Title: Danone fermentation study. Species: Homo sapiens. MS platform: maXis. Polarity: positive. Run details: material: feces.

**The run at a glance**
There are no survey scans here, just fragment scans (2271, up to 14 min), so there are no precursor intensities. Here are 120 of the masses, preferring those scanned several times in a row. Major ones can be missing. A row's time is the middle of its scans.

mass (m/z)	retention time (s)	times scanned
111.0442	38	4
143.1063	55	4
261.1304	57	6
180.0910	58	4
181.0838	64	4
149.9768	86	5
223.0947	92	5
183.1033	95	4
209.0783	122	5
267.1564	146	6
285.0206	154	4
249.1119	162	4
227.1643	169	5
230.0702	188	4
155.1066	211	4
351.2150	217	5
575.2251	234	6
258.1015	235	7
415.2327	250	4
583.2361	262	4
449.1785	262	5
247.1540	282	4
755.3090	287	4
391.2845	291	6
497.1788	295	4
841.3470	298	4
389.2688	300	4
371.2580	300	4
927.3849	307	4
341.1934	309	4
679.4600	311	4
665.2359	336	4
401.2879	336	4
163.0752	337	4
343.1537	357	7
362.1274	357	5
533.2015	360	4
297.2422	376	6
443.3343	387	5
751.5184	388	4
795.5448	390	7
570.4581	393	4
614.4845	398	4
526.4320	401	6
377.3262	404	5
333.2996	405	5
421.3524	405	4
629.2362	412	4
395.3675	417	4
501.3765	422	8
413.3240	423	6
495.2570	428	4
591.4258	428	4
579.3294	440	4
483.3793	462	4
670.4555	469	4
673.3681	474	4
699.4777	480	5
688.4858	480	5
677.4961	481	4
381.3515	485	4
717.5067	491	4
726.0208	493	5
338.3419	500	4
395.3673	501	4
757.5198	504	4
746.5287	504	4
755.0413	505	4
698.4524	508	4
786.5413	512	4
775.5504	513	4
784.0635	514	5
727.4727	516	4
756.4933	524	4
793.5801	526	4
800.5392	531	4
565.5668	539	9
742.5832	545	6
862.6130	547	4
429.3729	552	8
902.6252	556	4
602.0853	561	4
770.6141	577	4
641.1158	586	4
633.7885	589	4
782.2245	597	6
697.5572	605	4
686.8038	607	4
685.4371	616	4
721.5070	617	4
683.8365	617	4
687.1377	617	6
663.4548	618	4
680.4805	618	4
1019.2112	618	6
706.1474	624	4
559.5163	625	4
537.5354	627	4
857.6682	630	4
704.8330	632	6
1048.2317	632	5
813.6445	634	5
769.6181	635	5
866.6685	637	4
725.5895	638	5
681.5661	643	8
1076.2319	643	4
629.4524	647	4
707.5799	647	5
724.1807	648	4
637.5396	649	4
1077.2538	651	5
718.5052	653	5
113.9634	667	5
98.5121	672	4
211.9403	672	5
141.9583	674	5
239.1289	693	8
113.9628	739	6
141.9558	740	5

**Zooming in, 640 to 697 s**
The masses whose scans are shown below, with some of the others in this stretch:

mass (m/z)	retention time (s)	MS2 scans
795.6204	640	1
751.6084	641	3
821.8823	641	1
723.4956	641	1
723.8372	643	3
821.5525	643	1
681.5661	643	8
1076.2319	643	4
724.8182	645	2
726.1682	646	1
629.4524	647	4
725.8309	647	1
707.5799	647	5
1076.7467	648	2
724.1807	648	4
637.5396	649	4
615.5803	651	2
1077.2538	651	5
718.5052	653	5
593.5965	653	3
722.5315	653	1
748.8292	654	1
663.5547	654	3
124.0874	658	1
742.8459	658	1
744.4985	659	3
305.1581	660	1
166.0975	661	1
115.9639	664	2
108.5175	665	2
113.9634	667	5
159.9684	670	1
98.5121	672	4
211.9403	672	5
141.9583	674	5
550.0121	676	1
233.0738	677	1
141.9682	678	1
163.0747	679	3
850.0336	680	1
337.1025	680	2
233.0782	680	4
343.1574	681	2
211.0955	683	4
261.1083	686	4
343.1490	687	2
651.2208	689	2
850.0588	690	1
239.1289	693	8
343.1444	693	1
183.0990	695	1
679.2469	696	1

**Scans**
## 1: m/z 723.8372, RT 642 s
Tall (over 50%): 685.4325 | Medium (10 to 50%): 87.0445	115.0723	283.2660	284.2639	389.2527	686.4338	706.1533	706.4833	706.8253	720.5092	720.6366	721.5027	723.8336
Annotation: Fragments with one fitting formula: 87.0445 C4H7O2+.

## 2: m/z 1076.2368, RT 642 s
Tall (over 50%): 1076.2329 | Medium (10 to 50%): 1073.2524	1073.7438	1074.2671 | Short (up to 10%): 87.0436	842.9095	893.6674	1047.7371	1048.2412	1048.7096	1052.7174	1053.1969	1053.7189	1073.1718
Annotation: Mass differences fit CO to 1048.2412. Fragments with one fitting formula: 87.0436 C4H7O2+.

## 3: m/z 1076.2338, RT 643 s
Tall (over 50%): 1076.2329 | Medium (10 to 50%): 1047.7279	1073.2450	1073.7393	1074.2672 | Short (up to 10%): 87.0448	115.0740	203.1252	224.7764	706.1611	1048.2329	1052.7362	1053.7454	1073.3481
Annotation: Fragments with one fitting formula: 87.0448 C4H7O2+.

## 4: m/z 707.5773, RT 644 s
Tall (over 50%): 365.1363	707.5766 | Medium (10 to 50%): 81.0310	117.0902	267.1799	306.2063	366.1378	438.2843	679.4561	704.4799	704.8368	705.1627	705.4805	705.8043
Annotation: Unknown.

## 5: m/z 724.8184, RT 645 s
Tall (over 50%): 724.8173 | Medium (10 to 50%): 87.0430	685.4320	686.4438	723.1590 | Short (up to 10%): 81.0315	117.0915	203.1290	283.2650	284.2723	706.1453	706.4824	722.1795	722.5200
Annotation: Fragments with one fitting formula: 117.0915 C6H13O2+.

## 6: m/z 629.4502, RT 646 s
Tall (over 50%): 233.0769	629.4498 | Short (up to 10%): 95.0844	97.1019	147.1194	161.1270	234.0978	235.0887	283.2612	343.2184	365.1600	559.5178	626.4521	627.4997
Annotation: Best ion formula, uncertain: C37H61N2O6+. This scan alone may not settle the call. (p = 0.76)

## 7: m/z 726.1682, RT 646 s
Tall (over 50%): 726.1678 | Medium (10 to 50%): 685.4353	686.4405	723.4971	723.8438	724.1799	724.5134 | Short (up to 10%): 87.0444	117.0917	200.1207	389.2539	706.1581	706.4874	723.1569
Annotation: Fragments with one fitting formula: 117.0917 C6H13O2+, 87.0444 C4H7O2+.

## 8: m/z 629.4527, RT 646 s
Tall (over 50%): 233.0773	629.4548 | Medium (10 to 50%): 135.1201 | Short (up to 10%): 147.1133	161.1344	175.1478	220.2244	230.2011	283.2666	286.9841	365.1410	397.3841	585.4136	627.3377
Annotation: Best ion formula, uncertain: C37H61N2O6+. This scan alone may not settle the call. (p = 0.78)

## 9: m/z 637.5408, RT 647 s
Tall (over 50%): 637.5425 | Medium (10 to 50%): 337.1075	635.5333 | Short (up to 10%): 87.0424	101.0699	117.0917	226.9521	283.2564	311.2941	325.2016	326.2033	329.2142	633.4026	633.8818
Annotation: Likely inorganic or metal-containing ion. This scan alone may not settle the call. (p = 0.78)

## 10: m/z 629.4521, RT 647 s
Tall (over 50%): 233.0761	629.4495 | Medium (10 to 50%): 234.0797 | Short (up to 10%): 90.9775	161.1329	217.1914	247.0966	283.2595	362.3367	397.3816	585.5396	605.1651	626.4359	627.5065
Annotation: Best ion formula, uncertain: C37H61N2O6+. This scan alone may not settle the call. (p = 0.78)

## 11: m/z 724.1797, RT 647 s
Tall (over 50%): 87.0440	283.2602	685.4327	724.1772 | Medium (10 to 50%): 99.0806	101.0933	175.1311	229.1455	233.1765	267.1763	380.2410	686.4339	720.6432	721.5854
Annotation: Fragments with one fitting formula: 99.0806 C6H11O+, 87.0440 C4H7O2+.

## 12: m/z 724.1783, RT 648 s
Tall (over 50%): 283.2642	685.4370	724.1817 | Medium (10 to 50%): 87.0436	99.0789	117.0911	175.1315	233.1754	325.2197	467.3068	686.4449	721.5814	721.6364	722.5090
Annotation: Fragments with one fitting formula: 117.0911 C6H13O2+, 87.0436 C4H7O2+.

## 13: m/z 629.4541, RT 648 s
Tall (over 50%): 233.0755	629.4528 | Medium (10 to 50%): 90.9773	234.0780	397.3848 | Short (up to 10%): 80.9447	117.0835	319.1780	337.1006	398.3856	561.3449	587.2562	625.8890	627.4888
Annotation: Best ion formula, uncertain: C37H61N2O6+. This scan alone may not settle the call. (p = 0.77)

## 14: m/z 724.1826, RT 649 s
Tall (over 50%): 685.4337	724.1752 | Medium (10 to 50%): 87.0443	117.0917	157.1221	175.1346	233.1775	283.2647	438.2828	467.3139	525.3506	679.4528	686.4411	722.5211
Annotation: Fragments with one fitting formula: 117.0917 C6H13O2+, 87.0443 C4H7O2+.

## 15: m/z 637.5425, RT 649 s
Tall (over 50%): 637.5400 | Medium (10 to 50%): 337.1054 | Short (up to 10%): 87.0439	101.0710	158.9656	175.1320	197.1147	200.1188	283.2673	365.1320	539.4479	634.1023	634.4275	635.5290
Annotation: Likely inorganic or metal-containing ion. This scan alone may not settle the call. (p = 0.75)

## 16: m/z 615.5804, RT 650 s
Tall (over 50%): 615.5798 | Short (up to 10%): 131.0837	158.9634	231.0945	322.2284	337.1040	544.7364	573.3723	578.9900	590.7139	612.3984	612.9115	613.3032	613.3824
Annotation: Best ion formula, uncertain: C38H76N2NaO2+. Another ion of the same compound would help confirm this.

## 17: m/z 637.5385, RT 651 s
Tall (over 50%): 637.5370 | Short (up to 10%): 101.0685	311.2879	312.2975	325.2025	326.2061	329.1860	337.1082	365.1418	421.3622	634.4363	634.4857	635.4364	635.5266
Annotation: Likely inorganic or metal-containing ion. This scan alone may not settle the call. (p = 0.78)

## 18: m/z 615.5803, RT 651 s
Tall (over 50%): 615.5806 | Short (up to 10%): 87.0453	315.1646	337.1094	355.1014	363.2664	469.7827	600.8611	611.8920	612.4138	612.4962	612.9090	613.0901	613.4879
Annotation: Best ion formula, uncertain: C38H76N2NaO2+. Another ion of the same compound would help confirm this.

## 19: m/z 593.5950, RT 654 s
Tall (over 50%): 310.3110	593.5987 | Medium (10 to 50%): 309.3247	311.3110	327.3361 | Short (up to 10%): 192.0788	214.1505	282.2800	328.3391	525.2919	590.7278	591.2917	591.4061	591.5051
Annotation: [M+H]+ of C38H76N2O2; a weak lead is CCCCCCCCCCCCCCCCCC(=O)NCCNC(=O)CCCCCCCCCCCCCCCCC or something close to it. This scan alone may not settle the call. (p = 0.61)

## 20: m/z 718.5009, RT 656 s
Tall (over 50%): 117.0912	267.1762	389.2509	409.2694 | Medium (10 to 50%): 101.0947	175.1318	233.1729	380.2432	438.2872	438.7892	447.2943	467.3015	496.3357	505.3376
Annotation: Fragments with one fitting formula: 117.0912 C6H13O2+.

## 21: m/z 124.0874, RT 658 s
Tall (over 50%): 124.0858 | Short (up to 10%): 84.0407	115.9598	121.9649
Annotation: Best ion formula, uncertain: C6H10N3+. This scan alone may not settle the call.

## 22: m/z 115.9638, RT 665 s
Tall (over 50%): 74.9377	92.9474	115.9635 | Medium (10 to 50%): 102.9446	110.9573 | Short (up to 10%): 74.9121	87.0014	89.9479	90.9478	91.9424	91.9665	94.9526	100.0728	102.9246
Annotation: Likely inorganic or metal-containing ion. (p = 0.80)

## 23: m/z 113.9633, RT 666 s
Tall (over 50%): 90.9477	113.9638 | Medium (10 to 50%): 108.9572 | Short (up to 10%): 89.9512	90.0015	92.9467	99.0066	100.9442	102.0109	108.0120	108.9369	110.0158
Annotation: Likely inorganic or metal-containing ion. (p = 0.80)

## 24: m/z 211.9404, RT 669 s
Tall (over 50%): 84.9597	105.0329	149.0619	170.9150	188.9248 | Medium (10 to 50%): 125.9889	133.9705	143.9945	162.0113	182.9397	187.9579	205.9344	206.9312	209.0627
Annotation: Likely inorganic or metal-containing ion. (p = 0.65)

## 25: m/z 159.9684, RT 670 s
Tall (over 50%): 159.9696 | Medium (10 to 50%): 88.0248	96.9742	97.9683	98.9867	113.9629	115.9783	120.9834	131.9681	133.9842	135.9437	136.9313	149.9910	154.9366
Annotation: Likely inorganic or metal-containing ion. (p = 0.65)

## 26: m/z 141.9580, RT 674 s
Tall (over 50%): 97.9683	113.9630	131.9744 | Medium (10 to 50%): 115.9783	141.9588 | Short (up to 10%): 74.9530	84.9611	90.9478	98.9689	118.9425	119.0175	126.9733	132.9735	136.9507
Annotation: Likely inorganic or metal-containing ion. (p = 0.80)

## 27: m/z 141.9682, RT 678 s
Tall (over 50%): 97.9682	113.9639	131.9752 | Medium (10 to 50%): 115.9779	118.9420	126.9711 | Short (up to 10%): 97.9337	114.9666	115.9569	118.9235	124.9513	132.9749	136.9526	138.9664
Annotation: Likely inorganic or metal-containing ion. (p = 0.80)

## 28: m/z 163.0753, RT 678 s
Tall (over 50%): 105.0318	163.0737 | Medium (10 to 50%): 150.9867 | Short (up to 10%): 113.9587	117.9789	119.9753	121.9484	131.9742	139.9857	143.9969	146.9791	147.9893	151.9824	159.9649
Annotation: Best ion formula, uncertain: C10H11O2+.

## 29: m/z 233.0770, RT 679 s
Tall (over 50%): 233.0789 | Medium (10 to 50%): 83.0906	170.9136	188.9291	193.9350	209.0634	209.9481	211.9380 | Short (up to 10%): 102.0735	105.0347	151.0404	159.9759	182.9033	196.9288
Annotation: Best ion formula, uncertain: C11H14NaO4+. Another ion of the same compound would help confirm this. Much of the strong signal is not assigned to this ion.

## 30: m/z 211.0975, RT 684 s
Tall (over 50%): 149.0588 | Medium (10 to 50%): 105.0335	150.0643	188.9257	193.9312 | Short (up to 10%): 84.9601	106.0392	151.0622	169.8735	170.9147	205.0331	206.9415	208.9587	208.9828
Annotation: Likely 2-(2-Hydroxyethoxy)ethyl benzoate, O=C(OCCOCCO)c1ccccc1 (C11H14O4, [M+H]+). (p = 0.71). Likely class: Benzene and substituted derivatives. This scan alone may not settle the call.
Possible structures for C11H14O4 [M+H]+ (probability): 2-(2-Hydroxyethoxy)ethyl benzoate, O=C(OCCOCCO)c1ccccc1 (0.71); none of these (0.29)

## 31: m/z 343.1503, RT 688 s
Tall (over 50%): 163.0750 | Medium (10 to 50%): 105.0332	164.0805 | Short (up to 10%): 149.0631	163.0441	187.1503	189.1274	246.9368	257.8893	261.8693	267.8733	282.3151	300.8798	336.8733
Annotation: Ranked ion formulas (unconfirmed): C16H27N2O2S2+, score 0.09.

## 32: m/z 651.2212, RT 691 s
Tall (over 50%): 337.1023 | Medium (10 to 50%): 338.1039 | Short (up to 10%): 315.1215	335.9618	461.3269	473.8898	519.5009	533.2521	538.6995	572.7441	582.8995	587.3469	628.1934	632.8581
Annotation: Best ion formula, uncertain: C36H36NaO10+. This scan alone may not settle the call. (p = 0.75)

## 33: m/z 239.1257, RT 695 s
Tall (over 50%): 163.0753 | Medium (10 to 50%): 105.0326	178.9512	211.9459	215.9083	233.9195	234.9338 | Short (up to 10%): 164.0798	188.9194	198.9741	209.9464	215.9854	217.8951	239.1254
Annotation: Best ion formula, uncertain: C11H20NaO4+.

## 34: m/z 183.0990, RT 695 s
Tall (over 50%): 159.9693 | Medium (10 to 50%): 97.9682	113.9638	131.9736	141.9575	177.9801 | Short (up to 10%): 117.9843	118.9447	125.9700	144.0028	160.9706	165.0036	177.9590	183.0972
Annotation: Likely inorganic or metal-containing ion. (p = 0.80)

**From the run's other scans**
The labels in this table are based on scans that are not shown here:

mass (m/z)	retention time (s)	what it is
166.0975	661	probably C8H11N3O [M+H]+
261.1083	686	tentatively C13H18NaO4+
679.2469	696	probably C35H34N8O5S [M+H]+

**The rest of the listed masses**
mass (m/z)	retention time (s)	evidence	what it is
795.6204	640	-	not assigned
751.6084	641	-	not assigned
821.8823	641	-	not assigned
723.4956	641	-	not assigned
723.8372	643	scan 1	not assigned
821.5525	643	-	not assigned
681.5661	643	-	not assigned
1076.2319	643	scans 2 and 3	not assigned
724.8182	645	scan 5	not assigned
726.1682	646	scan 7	not assigned
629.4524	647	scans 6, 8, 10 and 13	tentatively C37H61N2O6+
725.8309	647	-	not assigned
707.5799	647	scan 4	not assigned
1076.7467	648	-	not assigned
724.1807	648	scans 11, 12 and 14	not assigned
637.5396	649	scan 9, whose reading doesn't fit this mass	not assigned
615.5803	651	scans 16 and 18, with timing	probably [M+Na]+ of the molecule that gives 593.5965 (C38H76N2O2), usually a lab contaminant
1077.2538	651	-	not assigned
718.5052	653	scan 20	not assigned
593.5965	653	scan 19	tentatively CCCCCCCCCCCCCCCCCC(=O)NCCNC(=O)CCCCCCCCCCCCCCCCC or an isomer, C38H76N2O2 [M+H]+, usually a lab contaminant
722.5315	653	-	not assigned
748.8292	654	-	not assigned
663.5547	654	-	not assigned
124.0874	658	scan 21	tentatively C6H10N3+
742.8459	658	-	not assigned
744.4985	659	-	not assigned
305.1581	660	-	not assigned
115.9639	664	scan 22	probably an inorganic or metal-containing ion
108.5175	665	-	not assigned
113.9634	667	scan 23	probably an inorganic or metal-containing ion
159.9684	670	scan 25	probably an inorganic or metal-containing ion
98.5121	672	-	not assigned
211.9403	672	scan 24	probably an inorganic or metal-containing ion
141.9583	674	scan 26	probably an inorganic or metal-containing ion
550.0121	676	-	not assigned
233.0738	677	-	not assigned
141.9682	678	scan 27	probably an inorganic or metal-containing ion
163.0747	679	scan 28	tentatively C10H11O2+
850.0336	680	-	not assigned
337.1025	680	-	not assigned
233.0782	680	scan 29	tentatively C11H14NaO4+ (the spectrum may be mixed)
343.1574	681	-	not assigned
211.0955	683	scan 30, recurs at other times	likely 2-(2-Hydroxyethoxy)ethyl benzoate, C11H14O4 [M+H]+, usually a lab contaminant (perhaps background, or a peak's tail)
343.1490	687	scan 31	not assigned
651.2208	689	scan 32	tentatively C36H36NaO10+
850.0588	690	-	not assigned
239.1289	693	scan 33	tentatively C11H20NaO4+
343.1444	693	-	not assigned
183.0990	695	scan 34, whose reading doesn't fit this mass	not assigned

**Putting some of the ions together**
- At 653 s, 2 masses probably come from one molecule, tentatively CCCCCCCCCCCCCCCCCC(=O)NCCNC(=O)CCCCCCCCCCCCCCCCC or an isomer (C38H76N2O2), usually a lab contaminant: 593.5965 [M+H]+ and 615.5803 [M+Na]+.